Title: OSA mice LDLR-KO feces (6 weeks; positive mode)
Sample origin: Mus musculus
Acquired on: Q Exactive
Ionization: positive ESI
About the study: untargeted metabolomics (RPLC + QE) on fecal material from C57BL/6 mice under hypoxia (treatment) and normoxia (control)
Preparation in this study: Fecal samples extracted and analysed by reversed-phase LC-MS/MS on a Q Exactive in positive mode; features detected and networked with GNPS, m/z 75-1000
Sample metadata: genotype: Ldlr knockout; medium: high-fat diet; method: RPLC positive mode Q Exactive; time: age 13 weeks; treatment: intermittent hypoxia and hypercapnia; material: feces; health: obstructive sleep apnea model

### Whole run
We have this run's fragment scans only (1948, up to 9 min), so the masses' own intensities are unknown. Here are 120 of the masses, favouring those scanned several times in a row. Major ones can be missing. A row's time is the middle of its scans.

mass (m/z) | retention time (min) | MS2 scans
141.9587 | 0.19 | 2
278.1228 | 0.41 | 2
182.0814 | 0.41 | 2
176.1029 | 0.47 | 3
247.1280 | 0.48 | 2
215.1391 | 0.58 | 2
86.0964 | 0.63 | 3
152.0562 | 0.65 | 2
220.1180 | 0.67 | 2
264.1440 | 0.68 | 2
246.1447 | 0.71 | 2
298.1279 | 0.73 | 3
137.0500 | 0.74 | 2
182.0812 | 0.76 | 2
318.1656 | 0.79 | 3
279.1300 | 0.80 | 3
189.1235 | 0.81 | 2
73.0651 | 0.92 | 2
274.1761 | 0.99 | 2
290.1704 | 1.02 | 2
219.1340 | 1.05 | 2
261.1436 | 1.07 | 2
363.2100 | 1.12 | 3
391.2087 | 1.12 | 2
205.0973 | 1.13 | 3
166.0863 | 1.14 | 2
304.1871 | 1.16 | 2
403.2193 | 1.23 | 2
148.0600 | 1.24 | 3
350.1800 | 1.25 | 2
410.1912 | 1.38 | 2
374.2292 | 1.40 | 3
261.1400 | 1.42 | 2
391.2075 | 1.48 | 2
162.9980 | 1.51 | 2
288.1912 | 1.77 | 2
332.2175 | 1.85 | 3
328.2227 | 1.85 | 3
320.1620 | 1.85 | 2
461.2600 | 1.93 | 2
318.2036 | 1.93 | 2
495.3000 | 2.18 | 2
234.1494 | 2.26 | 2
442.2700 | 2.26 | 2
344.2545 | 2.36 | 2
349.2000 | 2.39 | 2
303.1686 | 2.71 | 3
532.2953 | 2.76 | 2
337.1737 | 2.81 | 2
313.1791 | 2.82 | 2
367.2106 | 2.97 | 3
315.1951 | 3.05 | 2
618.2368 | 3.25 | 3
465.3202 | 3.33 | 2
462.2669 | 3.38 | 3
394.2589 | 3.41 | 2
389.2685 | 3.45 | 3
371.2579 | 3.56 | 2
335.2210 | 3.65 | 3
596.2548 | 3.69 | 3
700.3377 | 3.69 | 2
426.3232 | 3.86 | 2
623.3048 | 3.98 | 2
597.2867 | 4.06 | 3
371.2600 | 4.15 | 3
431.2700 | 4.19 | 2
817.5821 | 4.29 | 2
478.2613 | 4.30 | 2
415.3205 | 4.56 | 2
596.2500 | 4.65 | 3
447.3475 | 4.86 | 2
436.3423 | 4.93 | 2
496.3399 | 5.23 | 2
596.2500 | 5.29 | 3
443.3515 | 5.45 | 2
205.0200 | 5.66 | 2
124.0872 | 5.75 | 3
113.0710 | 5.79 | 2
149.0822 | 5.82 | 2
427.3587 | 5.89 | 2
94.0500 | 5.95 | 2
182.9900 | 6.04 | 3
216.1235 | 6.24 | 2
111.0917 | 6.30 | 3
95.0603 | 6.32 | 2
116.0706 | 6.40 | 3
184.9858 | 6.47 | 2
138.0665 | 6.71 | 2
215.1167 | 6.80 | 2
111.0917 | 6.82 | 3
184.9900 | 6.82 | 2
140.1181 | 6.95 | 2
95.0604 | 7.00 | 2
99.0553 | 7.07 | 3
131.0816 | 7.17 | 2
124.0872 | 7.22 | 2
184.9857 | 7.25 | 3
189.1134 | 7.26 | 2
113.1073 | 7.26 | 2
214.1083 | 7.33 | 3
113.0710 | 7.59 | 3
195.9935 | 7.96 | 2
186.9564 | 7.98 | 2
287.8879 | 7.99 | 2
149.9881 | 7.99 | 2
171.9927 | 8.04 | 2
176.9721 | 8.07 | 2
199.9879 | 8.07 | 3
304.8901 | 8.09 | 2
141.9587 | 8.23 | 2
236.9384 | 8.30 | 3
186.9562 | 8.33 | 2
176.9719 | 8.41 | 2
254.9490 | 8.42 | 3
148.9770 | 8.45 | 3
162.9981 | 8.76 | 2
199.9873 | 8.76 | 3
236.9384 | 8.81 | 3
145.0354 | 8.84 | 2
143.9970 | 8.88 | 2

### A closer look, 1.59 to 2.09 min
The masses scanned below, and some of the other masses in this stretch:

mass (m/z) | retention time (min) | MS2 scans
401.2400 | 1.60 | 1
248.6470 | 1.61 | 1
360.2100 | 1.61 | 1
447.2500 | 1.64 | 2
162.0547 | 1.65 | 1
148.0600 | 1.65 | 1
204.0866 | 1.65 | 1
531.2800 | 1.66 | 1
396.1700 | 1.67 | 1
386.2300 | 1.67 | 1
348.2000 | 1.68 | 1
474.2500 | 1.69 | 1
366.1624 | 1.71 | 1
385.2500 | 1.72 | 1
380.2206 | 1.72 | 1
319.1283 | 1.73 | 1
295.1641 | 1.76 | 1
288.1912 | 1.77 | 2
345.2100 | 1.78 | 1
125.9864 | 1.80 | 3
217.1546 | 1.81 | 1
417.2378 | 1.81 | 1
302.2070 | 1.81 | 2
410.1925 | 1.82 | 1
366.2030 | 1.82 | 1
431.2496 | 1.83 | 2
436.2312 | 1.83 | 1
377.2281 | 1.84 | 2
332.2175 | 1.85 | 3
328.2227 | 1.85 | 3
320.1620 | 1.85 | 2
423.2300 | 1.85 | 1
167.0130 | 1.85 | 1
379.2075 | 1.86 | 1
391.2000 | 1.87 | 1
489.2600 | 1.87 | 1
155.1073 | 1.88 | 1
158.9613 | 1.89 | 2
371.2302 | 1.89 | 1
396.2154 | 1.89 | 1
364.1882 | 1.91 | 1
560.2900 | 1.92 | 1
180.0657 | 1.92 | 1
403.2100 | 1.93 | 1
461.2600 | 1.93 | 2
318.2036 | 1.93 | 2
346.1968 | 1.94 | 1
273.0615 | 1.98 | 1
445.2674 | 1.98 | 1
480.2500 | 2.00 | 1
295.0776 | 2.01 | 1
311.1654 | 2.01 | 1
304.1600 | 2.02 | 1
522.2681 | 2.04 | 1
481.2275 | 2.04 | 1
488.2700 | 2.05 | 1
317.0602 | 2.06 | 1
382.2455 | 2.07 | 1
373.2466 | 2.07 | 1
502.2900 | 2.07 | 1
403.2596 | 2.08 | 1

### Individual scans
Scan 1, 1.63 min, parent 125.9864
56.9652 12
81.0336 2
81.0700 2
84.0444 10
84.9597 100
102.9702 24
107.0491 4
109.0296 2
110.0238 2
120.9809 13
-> Likely calcium adduct ion: CaC3H4NO2+.

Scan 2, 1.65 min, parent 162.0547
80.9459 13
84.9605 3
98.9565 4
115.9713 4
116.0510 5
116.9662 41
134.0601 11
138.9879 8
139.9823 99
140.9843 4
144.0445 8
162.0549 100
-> The ion is C9H8NO2+. A better scan would help confirm this. Much of the strong signal is not assigned to this ion.

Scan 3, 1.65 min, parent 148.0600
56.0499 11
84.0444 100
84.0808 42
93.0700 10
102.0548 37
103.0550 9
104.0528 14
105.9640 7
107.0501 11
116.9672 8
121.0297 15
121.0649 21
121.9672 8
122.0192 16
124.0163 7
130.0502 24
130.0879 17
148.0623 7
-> Tentatively glutamic acid, NC(CCC(=O)O)C(=O)O (C5H9NO4, [M+H]+). A better scan would help confirm this.
Structure candidates for C5H9NO4 [M+H]+, most likely first:
- glutamic acid, NC(CCC(=O)O)C(=O)O, p=0.52
- 4-Hydroxyglutamate semialdehyde, NC(CC(O)C=O)C(=O)O, p=0.04
- 3,5-dihydroxypyrrolidine-2-carboxylic acid, O=C(O)C1NC(O)CC1O, p=0.03
- something else, p=0.41
Peak formulas, by exact mass:
- 56.0499 = C3H6N+ (C2H4O4 lost)
- 84.0444 = C4H6NO+ (CH2O2 + H2O lost)
- 102.0548 = C4H8NO2+ (CH2O2 lost)
- 130.0502 = C5H8NO3+ (H2O lost)

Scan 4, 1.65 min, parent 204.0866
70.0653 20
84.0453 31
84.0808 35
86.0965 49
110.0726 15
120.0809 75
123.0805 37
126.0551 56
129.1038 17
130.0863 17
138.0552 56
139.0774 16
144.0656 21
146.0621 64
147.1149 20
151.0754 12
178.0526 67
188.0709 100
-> Tentative composition C8H14NO5+. A better scan would help confirm this.

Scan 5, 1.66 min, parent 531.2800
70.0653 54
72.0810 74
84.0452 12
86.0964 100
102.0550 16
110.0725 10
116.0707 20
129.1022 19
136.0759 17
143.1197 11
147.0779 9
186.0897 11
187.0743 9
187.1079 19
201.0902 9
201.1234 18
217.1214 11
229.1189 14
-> Fragments with one fitting formula: 116.0707 C5H10NO2+, 102.0550 C4H8NO2+, 86.0964 C5H12N+, 84.0452 C4H6NO+, 72.0810 C4H10N+, 70.0653 C4H8N+. Possible markers: 86.0964 (leucine or isoleucine immonium), 70.0653 (proline immonium).

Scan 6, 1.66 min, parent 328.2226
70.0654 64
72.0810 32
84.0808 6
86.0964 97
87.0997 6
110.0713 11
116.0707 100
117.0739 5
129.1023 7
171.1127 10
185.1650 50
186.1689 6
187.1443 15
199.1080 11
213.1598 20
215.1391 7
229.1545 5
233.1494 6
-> C16H30N3O4+; most likely C16H29N3O4 as [M+H]+. No structure assigned. Likely class: Carboxylic acids and derivatives.
Structure candidates for C16H29N3O4 [M+H]+, most likely first:
- Ile-Val-Pro, CCC(C)C(N)C(=O)NC(C(=O)N1CCCC1C(=O)O)C(C)C, p=0.10
- Val-Ile-Pro, CCC(C)C(NC(=O)C(N)C(C)C)C(=O)N1CCCC1C(=O)O, p=0.08
- Leu-Val-Pro, CC(C)CC(N)C(=O)NC(C(=O)N1CCCC1C(=O)O)C(C)C, p=0.06
- Val-Leu-Pro, CC(C)CC(NC(=O)C(N)C(C)C)C(=O)N1CCCC1C(=O)O, p=0.04
- something else, p=0.72
Peak formulas, by exact mass:
- 70.0654 = C4H8N+
- 72.0810 = C4H10N+
- 84.0808 = C5H10N+
- 86.0964 = C5H12N+
- 110.0713 = C5H8N3+
- 116.0707 = C5H10NO2+
- 129.1023 = C6H13N2O+
- 171.1127 = C8H15N2O2+
- 185.1650 = C10H21N2O+
- 187.1443 = C9H19N2O2+
- 199.1080 = C9H15N2O3+
- 213.1598 = C11H21N2O2+
- 215.1391 = C10H19N2O3+
- 229.1545 = C11H21N2O3+ (C5H9NO lost)
- 233.1494 = C10H21N2O4+ (C6H9N lost)

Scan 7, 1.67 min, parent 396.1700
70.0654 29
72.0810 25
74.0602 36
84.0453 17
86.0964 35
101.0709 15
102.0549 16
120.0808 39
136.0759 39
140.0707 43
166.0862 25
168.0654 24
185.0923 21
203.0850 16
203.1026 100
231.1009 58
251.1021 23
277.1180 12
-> Fragments with one fitting formula: 120.0808 C8H10N+, 102.0549 C4H8NO2+, 101.0709 C4H9N2O+, 86.0964 C5H12N+, 84.0453 C4H6NO+, 74.0602 C3H8NO+, 72.0810 C4H10N+, 70.0654 C4H8N+. Possible markers: 120.0808 (phenylalanine immonium), 86.0964 (leucine or isoleucine immonium), 84.0453 (glutamate or glutamine fragment).

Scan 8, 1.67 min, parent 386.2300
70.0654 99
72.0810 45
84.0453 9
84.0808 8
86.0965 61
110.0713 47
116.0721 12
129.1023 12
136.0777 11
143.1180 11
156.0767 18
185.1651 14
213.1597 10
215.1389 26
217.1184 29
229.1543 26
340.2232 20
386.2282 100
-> C18H32N3O6+; most likely C18H31N3O6 as [M+H]+. No structure assigned.
Peak formulas, by exact mass:
- 70.0654 = C4H8N+
- 72.0810 = C4H10N+
- 84.0453 = C4H6NO+
- 84.0808 = C5H10N+
- 86.0965 = C5H12N+
- 110.0713 = C5H8N3+
- 129.1023 = C6H13N2O+
- 143.1180 = C7H15N2O+
- 156.0767 = C6H10N3O2+
- 185.1651 = C10H21N2O+
- 213.1597 = C11H21N2O2+
- 215.1389 = C10H19N2O3+
- 217.1184 = C9H17N2O4+
- 229.1543 = C11H21N2O3+
- 340.2232 = C17H30N3O4+ (CH2O2 lost)
- 386.2282 = C18H32N3O6+ (precursor)

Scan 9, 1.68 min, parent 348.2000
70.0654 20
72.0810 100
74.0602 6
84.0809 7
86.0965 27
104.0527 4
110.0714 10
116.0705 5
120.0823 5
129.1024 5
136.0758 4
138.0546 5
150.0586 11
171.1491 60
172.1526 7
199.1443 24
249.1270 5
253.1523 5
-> Fragments with one fitting formula: 86.0965 C5H12N+, 84.0809 C5H10N+, 74.0602 C3H8NO+, 72.0810 C4H10N+, 70.0654 C4H8N+. Possible markers: 86.0965 (leucine or isoleucine immonium), 70.0654 (proline immonium).

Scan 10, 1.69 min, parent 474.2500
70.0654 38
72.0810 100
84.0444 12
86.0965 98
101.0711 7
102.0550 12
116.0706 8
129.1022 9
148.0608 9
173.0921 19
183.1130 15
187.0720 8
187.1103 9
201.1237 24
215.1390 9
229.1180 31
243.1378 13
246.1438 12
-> Fragments with one fitting formula: 116.0706 C5H10NO2+, 102.0550 C4H8NO2+, 101.0711 C4H9N2O+, 86.0965 C5H12N+, 84.0444 C4H6NO+, 72.0810 C4H10N+, 70.0654 C4H8N+. Possible markers: 86.0965 (leucine or isoleucine immonium), 70.0654 (proline immonium).

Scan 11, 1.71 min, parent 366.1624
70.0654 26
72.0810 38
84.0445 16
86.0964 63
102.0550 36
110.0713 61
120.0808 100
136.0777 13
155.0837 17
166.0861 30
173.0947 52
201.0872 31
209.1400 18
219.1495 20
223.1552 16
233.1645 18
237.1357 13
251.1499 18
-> Fragments with one fitting formula: 120.0808 C8H10N+, 102.0550 C4H8NO2+, 86.0964 C5H12N+, 84.0445 C4H6NO+, 72.0810 C4H10N+, 70.0654 C4H8N+. Possible markers: 120.0808 (phenylalanine immonium), 86.0964 (leucine or isoleucine immonium), 84.0445 (glutamate or glutamine fragment).

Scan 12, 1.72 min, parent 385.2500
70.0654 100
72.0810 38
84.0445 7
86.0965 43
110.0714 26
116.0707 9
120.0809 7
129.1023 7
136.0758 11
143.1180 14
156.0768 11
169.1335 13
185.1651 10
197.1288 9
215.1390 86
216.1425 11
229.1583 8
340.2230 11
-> Fragments with one fitting formula: 120.0809 C8H10N+, 116.0707 C5H10NO2+, 86.0965 C5H12N+, 84.0445 C4H6NO+, 72.0810 C4H10N+, 70.0654 C4H8N+. Possible markers: 86.0965 (leucine or isoleucine immonium), 70.0654 (proline immonium).

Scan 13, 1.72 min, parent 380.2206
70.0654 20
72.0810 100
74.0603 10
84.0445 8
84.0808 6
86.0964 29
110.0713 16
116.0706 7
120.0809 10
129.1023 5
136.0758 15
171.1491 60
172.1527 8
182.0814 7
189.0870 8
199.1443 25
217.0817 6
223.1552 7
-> Tentatively Val-Val-Tyr, CC(C)C(N)C(=O)NC(C(=O)NC(Cc1ccc(O)cc1)C(=O)O)C(C)C or a related isomer (C19H29N3O5, [M+H]+). Likely class: Polypeptides.
Peak formulas, by exact mass:
- 70.0654 = C4H8N+
- 72.0810 = C4H10N+
- 74.0603 = C3H8NO+
- 84.0445 = C4H6NO+
- 84.0808 = C5H10N+
- 86.0964 = C5H12N+
- 110.0713 = C5H8N3+
- 116.0706 = C5H10NO2+
- 120.0809 = C8H10N+
- 129.1023 = C6H13N2O+
- 136.0758 = C8H10NO+
- 171.1491 = C9H19N2O+
- 182.0814 = C9H12NO3+
- 189.0870 = C7H13N2O4+
- 199.1443 = C10H19N2O2+
- 217.0817 = C8H13N2O5+
- 223.1552 = C10H23O5+

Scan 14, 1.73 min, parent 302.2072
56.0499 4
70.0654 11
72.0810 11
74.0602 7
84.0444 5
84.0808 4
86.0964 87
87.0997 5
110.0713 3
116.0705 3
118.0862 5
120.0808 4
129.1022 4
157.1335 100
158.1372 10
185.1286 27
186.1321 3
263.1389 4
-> Tentatively Ala-Ile-Val, CCC(C)C(NC(=O)C(C)N)C(=O)NC(C(=O)O)C(C)C or a related isomer (C14H27N3O4, [M+H]+).
Peak formulas, by exact mass:
- 70.0654 = C4H8N+
- 72.0810 = C4H10N+
- 74.0602 = C3H8NO+
- 84.0444 = C4H6NO+
- 86.0964 = C5H12N+
- 118.0862 = C5H12NO2+
- 120.0808 = C8H10N+
- 157.1335 = C8H17N2O+
- 185.1286 = C9H17N2O2+

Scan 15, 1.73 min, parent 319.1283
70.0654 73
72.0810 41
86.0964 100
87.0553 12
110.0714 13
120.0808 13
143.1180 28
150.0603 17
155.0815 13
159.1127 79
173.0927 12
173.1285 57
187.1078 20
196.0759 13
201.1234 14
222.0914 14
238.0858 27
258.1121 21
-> Tentative composition C16H19N2O5+. This spectrum alone may not be enough to confirm it.
Peak formulas, by exact mass:
- 70.0654 = C4H8N+
- 72.0810 = C4H10N+
- 86.0964 = C5H12N+
- 87.0553 = C3H7N2O+
- 120.0808 = C8H10N+
- 155.0815 = C7H11N2O2+
- 173.0927 = C7H13N2O3+
- 187.1078 = C8H15N2O3+
- 196.0759 = C13H10NO+
- 222.0914 = C15H12NO+
- 238.0858 = C15H12NO2+
- 258.1121 = C15H16NO3+ (CH3NO2 lost)

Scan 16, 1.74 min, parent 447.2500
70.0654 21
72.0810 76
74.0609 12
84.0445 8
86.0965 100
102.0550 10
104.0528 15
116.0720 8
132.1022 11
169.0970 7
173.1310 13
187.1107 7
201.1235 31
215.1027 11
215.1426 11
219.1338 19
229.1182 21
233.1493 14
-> Candidate ion formulas, none certain: C24H35N2O6+, score 0.38; C21H39N2O6S+, score 0.23. Fragments with one fitting formula: 102.0550 C4H8NO2+, 86.0965 C5H12N+, 84.0445 C4H6NO+, 74.0609 C3H8NO+, 72.0810 C4H10N+, 70.0654 C4H8N+. Possible markers: 86.0965 (leucine or isoleucine immonium), 70.0654 (proline immonium).

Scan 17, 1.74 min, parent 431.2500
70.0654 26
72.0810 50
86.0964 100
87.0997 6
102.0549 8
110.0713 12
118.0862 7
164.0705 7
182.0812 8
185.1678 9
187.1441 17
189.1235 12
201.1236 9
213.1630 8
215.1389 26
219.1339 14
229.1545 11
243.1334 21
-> Tentatively CCC(C)C(N)C(=O)NC(C)C(=O)NC(C(=O)NC(CCC(=O)O)C(=O)O)C(C)C or a related isomer (C19H34N4O7, [M+H]+).
Peak formulas, by exact mass:
- 70.0654 = C4H8N+
- 72.0810 = C4H10N+
- 86.0964 = C5H12N+
- 102.0549 = C4H8NO2+
- 110.0713 = C5H8N3+
- 118.0862 = C5H12NO2+
- 164.0705 = C9H10NO2+
- 182.0812 = C9H12NO3+
- 187.1441 = C9H19N2O2+
- 189.1235 = C8H17N2O3+
- 201.1236 = C9H17N2O3+
- 213.1630 = C16H21+
- 215.1389 = C10H19N2O3+
- 219.1339 = C9H19N2O4+
- 229.1545 = C11H21N2O3+
- 243.1334 = C11H19N2O4+

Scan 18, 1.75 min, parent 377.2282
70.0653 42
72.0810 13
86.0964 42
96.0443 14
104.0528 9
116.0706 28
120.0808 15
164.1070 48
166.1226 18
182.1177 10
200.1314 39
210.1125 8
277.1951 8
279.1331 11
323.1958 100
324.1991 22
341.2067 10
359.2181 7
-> C17H33N2O7+; most likely C17H32N2O7 as [M+H]+. No structure assigned.
Peak formulas, by exact mass:
- 70.0653 = C4H8N+
- 72.0810 = C4H10N+
- 86.0964 = C5H12N+
- 96.0443 = C5H6NO+
- 116.0706 = C5H10NO2+
- 120.0808 = C8H10N+
- 164.1070 = C10H14NO+
- 166.1226 = C10H16NO+
- 182.1177 = C10H16NO2+
- 200.1314 = C13H16N2+•
- 279.1331 = C14H19N2O4+
- 323.1958 = C17H27N2O4+ (3 H2O lost)
- 341.2067 = C17H29N2O5+ (2 H2O lost)
- 359.2181 = C17H31N2O6+ (H2O lost)

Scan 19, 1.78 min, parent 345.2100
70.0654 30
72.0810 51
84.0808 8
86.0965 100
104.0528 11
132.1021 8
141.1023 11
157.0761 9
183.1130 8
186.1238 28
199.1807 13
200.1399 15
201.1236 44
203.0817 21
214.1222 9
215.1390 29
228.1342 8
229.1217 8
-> C15H29N4O5+; most likely C15H28N4O5 as [M+H]+. No structure assigned.
Structure candidates for C15H28N4O5 [M+H]+, most likely first:
- Val-Asn-Ile, CCC(C)C(NC(=O)C(CC(N)=O)NC(=O)C(N)C(C)C)C(=O)O, p=0.19
- Val-Asn-Leu, CC(C)CC(NC(=O)C(CC(N)=O)NC(=O)C(N)C(C)C)C(=O)O, p=0.05
- something else, p=0.76
Peak formulas, by exact mass:
- 70.0654 = C4H8N+
- 72.0810 = C4H10N+
- 84.0808 = C5H10N+
- 86.0965 = C5H12N+
- 132.1021 = C6H14NO2+
- 141.1023 = C7H13N2O+
- 157.0761 = C10H9N2+
- 183.1130 = C9H15N2O2+
- 186.1238 = C8H16N3O2+
- 199.1807 = C11H23N2O+
- 200.1399 = C9H18N3O2+
- 201.1236 = C9H17N2O3+
- 214.1222 = C14H16NO+
- 215.1390 = C10H19N2O3+
- 228.1342 = C10H18N3O3+

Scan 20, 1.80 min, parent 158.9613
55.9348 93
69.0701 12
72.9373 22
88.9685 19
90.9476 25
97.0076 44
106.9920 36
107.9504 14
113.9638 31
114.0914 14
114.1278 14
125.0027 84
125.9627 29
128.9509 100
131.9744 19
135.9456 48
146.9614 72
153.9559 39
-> Likely salt cluster ion.

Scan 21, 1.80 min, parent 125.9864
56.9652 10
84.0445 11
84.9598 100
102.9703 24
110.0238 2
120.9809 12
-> Likely calcium adduct ion: CaC3H4NO2+.

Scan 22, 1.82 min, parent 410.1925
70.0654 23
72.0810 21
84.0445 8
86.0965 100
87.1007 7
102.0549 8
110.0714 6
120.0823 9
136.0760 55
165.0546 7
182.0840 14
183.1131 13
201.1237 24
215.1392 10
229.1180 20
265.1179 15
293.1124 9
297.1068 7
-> Tentatively Ile-Asp-Tyr, CCC(C)C(N)C(=O)NC(CC(=O)O)C(=O)NC(Cc1ccc(O)cc1)C(=O)O or a related isomer (C19H27N3O7, [M+H]+). Likely class: Polypeptides.
Structure candidates for C19H27N3O7 [M+H]+, most likely first:
- Ile-Asp-Tyr, CCC(C)C(N)C(=O)NC(CC(=O)O)C(=O)NC(Cc1ccc(O)cc1)C(=O)O, p=0.37
- Leu-Asp-Tyr, CC(C)CC(N)C(=O)NC(CC(=O)O)C(=O)NC(Cc1ccc(O)cc1)C(=O)O, p=0.08
- something else, p=0.55
Peak formulas, by exact mass:
- 70.0654 = C4H8N+
- 72.0810 = C4H10N+
- 84.0445 = C4H6NO+
- 86.0965 = C5H12N+
- 102.0549 = C4H8NO2+
- 110.0714 = C5H8N3+
- 136.0760 = C8H10NO+
- 165.0546 = C9H9O3+
- 182.0840 = C12H10N2+•
- 183.1131 = C9H15N2O2+
- 201.1237 = C9H17N2O3+
- 215.1392 = C10H19N2O3+
- 229.1180 = C10H17N2O4+
- 265.1179 = C13H17N2O4+
- 293.1124 = C14H17N2O5+
- 297.1068 = C13H17N2O6+

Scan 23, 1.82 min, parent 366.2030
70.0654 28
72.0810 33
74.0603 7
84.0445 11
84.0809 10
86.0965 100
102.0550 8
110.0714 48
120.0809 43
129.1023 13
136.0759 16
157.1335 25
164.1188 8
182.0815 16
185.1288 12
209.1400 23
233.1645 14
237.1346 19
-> C18H28N3O5+; most likely C18H27N3O5 as [M+H]+. No structure assigned. A better scan would help confirm this.
Peak formulas, by exact mass:
- 70.0654 = C4H8N+
- 72.0810 = C4H10N+
- 74.0603 = C3H8NO+
- 84.0445 = C4H6NO+
- 84.0809 = C5H10N+
- 86.0965 = C5H12N+
- 102.0550 = C4H8NO2+
- 110.0714 = C5H8N3+
- 120.0809 = C8H10N+
- 129.1023 = C6H13N2O+
- 136.0759 = C8H10NO+
- 157.1335 = C8H17N2O+
- 164.1188 = C9H14N3+
- 182.0815 = C9H12NO3+
- 185.1288 = C9H17N2O2+
- 209.1400 = C9H21O5+
- 233.1645 = C14H21N2O+
- 237.1346 = C13H19NO3+•

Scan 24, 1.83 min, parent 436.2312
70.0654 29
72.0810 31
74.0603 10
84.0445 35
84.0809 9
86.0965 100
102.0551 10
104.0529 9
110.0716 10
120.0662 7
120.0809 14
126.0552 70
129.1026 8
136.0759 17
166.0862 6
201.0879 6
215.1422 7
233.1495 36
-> Tentative composition C18H34N3O9+.
Peak formulas, by exact mass:
- 70.0654 = C4H8N+
- 72.0810 = C4H10N+
- 74.0603 = C3H8NO+
- 84.0445 = C4H6NO+
- 84.0809 = C5H10N+
- 86.0965 = C5H12N+
- 102.0551 = C4H8NO2+
- 110.0716 = C5H8N3+
- 120.0662 = C4H10NO3+
- 120.0809 = C8H10N+
- 126.0552 = C6H8NO2+
- 129.1026 = C6H13N2O+
- 136.0759 = C8H10NO+
- 166.0862 = C9H12NO2+
- 201.0879 = C8H13N2O4+
- 215.1422 = C15H19O+
- 233.1495 = C10H21N2O4+

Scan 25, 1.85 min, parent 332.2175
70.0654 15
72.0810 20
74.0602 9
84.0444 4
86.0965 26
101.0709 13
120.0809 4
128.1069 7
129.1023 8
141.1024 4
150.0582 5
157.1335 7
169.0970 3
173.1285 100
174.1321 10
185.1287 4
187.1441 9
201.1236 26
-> C15H30N3O5+; most likely C15H29N3O5 as [M+H]+. No structure assigned.
Structure candidates for C15H29N3O5 [M+H]+, most likely first:
- Thr-Val-Leu, CC(C)CC(NC(=O)C(NC(=O)C(N)C(C)O)C(C)C)C(=O)O, p=0.20
- Thr-Val-Ile, CCC(C)C(NC(=O)C(NC(=O)C(N)C(C)O)C(C)C)C(=O)O, p=0.14
- something else, p=0.66
Peak formulas, by exact mass:
- 70.0654 = C4H8N+
- 72.0810 = C4H10N+
- 74.0602 = C3H8NO+
- 84.0444 = C4H6NO+
- 86.0965 = C5H12N+
- 101.0709 = C4H9N2O+
- 128.1069 = C7H14NO+
- 129.1023 = C6H13N2O+
- 157.1335 = C8H17N2O+
- 173.1285 = C8H17N2O2+
- 185.1287 = C9H17N2O2+
- 187.1441 = C9H19N2O2+
- 201.1236 = C9H17N2O3+

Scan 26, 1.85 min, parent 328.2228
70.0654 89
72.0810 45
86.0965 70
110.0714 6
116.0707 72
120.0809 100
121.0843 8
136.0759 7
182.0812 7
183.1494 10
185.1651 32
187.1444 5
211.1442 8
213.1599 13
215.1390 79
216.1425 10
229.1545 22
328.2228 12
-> C16H30N3O4+; most likely C16H29N3O4 as [M+H]+. No structure assigned. Likely class: Carboxylic acids and derivatives.
Structure candidates for C16H29N3O4 [M+H]+, most likely first:
- Ile-Val-Pro, CCC(C)C(N)C(=O)NC(C(=O)N1CCCC1C(=O)O)C(C)C, p=0.09
- Ile-Pro-Val, CCC(C)C(N)C(=O)N1CCCC1C(=O)NC(C(=O)O)C(C)C, p=0.07
- Val-Ile-Pro, CCC(C)C(NC(=O)C(N)C(C)C)C(=O)N1CCCC1C(=O)O, p=0.03
- something else, p=0.81
Peak formulas, by exact mass:
- 70.0654 = C4H8N+
- 72.0810 = C4H10N+
- 86.0965 = C5H12N+
- 110.0714 = C5H8N3+
- 116.0707 = C5H10NO2+
- 120.0809 = C8H10N+
- 136.0759 = C8H10NO+
- 182.0812 = C9H12NO3+
- 183.1494 = C10H19N2O+
- 185.1651 = C10H21N2O+
- 187.1444 = C9H19N2O2+
- 211.1442 = C11H19N2O2+
- 213.1599 = C11H21N2O2+
- 215.1390 = C10H19N2O3+
- 229.1545 = C11H21N2O3+ (C5H9NO lost)
- 328.2228 = C16H30N3O4+ (precursor)

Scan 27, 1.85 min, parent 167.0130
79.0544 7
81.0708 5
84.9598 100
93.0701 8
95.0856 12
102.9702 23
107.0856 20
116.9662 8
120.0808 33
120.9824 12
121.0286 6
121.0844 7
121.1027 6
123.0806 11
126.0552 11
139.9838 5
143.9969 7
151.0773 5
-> Likely calcium adduct ion: CaC5H7N2O2+.

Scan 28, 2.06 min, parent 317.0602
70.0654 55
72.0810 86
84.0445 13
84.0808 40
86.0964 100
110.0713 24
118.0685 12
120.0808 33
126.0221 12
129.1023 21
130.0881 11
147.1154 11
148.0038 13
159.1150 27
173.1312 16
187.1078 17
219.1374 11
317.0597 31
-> Tentative composition C10H18N2NaO4S2+. This ion alone may not settle the call.
Peak formulas, by exact mass:
- 70.0654 = C4H8N+
- 72.0810 = C4H10N+
- 84.0445 = C4H6NO+
- 84.0808 = C5H10N+
- 86.0964 = C5H12N+
- 118.0685 = C5H12NS+
- 120.0808 = C8H10N+
- 126.0221 = C2H8NO3S+
- 129.1023 = C6H13N2O+
- 187.1078 = C8H15N2O3+
- 317.0597 = C10H18N2NaO4S2+ (precursor)

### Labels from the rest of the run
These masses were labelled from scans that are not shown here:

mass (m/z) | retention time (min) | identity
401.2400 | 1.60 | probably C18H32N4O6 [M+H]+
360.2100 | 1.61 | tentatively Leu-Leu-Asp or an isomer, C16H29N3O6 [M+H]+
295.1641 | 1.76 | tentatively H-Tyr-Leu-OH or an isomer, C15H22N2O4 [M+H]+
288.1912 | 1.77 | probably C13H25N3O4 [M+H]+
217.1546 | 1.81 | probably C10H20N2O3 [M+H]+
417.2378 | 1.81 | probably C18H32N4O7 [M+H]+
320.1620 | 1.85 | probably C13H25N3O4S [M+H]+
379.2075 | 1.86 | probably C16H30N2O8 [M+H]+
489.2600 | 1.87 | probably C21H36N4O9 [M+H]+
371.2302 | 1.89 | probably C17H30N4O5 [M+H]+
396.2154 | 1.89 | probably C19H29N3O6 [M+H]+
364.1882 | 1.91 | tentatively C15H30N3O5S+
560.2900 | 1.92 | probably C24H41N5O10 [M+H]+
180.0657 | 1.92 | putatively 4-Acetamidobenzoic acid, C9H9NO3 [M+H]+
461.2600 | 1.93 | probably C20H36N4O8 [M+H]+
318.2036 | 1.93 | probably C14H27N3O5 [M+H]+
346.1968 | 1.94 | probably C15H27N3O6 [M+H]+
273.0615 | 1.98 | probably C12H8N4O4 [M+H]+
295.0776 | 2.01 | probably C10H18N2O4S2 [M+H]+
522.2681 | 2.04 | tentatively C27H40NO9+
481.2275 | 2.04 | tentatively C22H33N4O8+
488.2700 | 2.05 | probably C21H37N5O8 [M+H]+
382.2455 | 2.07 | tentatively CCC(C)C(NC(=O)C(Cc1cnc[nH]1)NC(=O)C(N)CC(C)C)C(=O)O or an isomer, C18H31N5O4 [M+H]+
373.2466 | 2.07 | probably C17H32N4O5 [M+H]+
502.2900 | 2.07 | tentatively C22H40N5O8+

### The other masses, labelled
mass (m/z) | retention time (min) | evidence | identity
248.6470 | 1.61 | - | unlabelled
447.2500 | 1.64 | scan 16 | unlabelled
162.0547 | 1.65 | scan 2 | probably C9H8NO2+ (the spectrum may be mixed)
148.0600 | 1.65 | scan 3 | tentatively glutamic acid, C5H9NO4 [M+H]+
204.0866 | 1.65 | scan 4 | tentatively C8H14NO5+
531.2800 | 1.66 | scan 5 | unlabelled
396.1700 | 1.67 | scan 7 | unlabelled
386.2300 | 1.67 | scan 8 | probably C18H31N3O6 [M+H]+
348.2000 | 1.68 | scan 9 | unlabelled
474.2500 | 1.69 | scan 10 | unlabelled
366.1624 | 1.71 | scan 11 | unlabelled
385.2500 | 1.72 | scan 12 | unlabelled
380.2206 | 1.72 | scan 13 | tentatively Val-Val-Tyr or an isomer, C19H29N3O5 [M+H]+
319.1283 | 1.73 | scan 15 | tentatively C16H19N2O5+
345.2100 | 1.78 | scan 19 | probably C15H28N4O5 [M+H]+
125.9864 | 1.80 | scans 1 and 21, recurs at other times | probably a calcium adduct ion (perhaps background, or a peak's tail)
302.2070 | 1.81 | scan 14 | tentatively Ala-Ile-Val or an isomer, C14H27N3O4 [M+H]+
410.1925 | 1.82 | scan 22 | tentatively Ile-Asp-Tyr or an isomer, C19H27N3O7 [M+H]+
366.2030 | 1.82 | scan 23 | probably C18H27N3O5 [M+H]+
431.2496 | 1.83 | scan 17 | tentatively CCC(C)C(N)C(=O)NC(C)C(=O)NC(C(=O)NC(CCC(=O)O)C(=O)O)C(C)C or an isomer, C19H34N4O7 [M+H]+
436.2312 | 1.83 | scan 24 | tentatively C18H34N3O9+
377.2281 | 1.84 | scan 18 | probably C17H32N2O7 [M+H]+
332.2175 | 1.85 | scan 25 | probably C15H29N3O5 [M+H]+
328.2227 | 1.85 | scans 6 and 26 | probably C16H29N3O4 [M+H]+
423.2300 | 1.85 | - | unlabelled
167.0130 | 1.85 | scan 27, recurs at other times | probably a calcium adduct ion (perhaps background, or a peak's tail)
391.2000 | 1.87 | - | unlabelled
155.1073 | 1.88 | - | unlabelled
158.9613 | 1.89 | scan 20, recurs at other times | probably a salt cluster ion (perhaps background, or a peak's tail)
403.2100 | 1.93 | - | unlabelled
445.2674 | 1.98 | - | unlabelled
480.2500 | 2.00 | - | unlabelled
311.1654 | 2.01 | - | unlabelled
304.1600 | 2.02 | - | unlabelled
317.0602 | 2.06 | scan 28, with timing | probably [M+Na]+ of the molecule that gives 295.0776 (C10H18N2O4S2)
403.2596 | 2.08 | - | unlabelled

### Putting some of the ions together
- At 2.01 min, 2 masses probably come from one molecule, C10H18N2O4S2: 295.0776 [M+H]+ and 317.0602 [M+Na]+.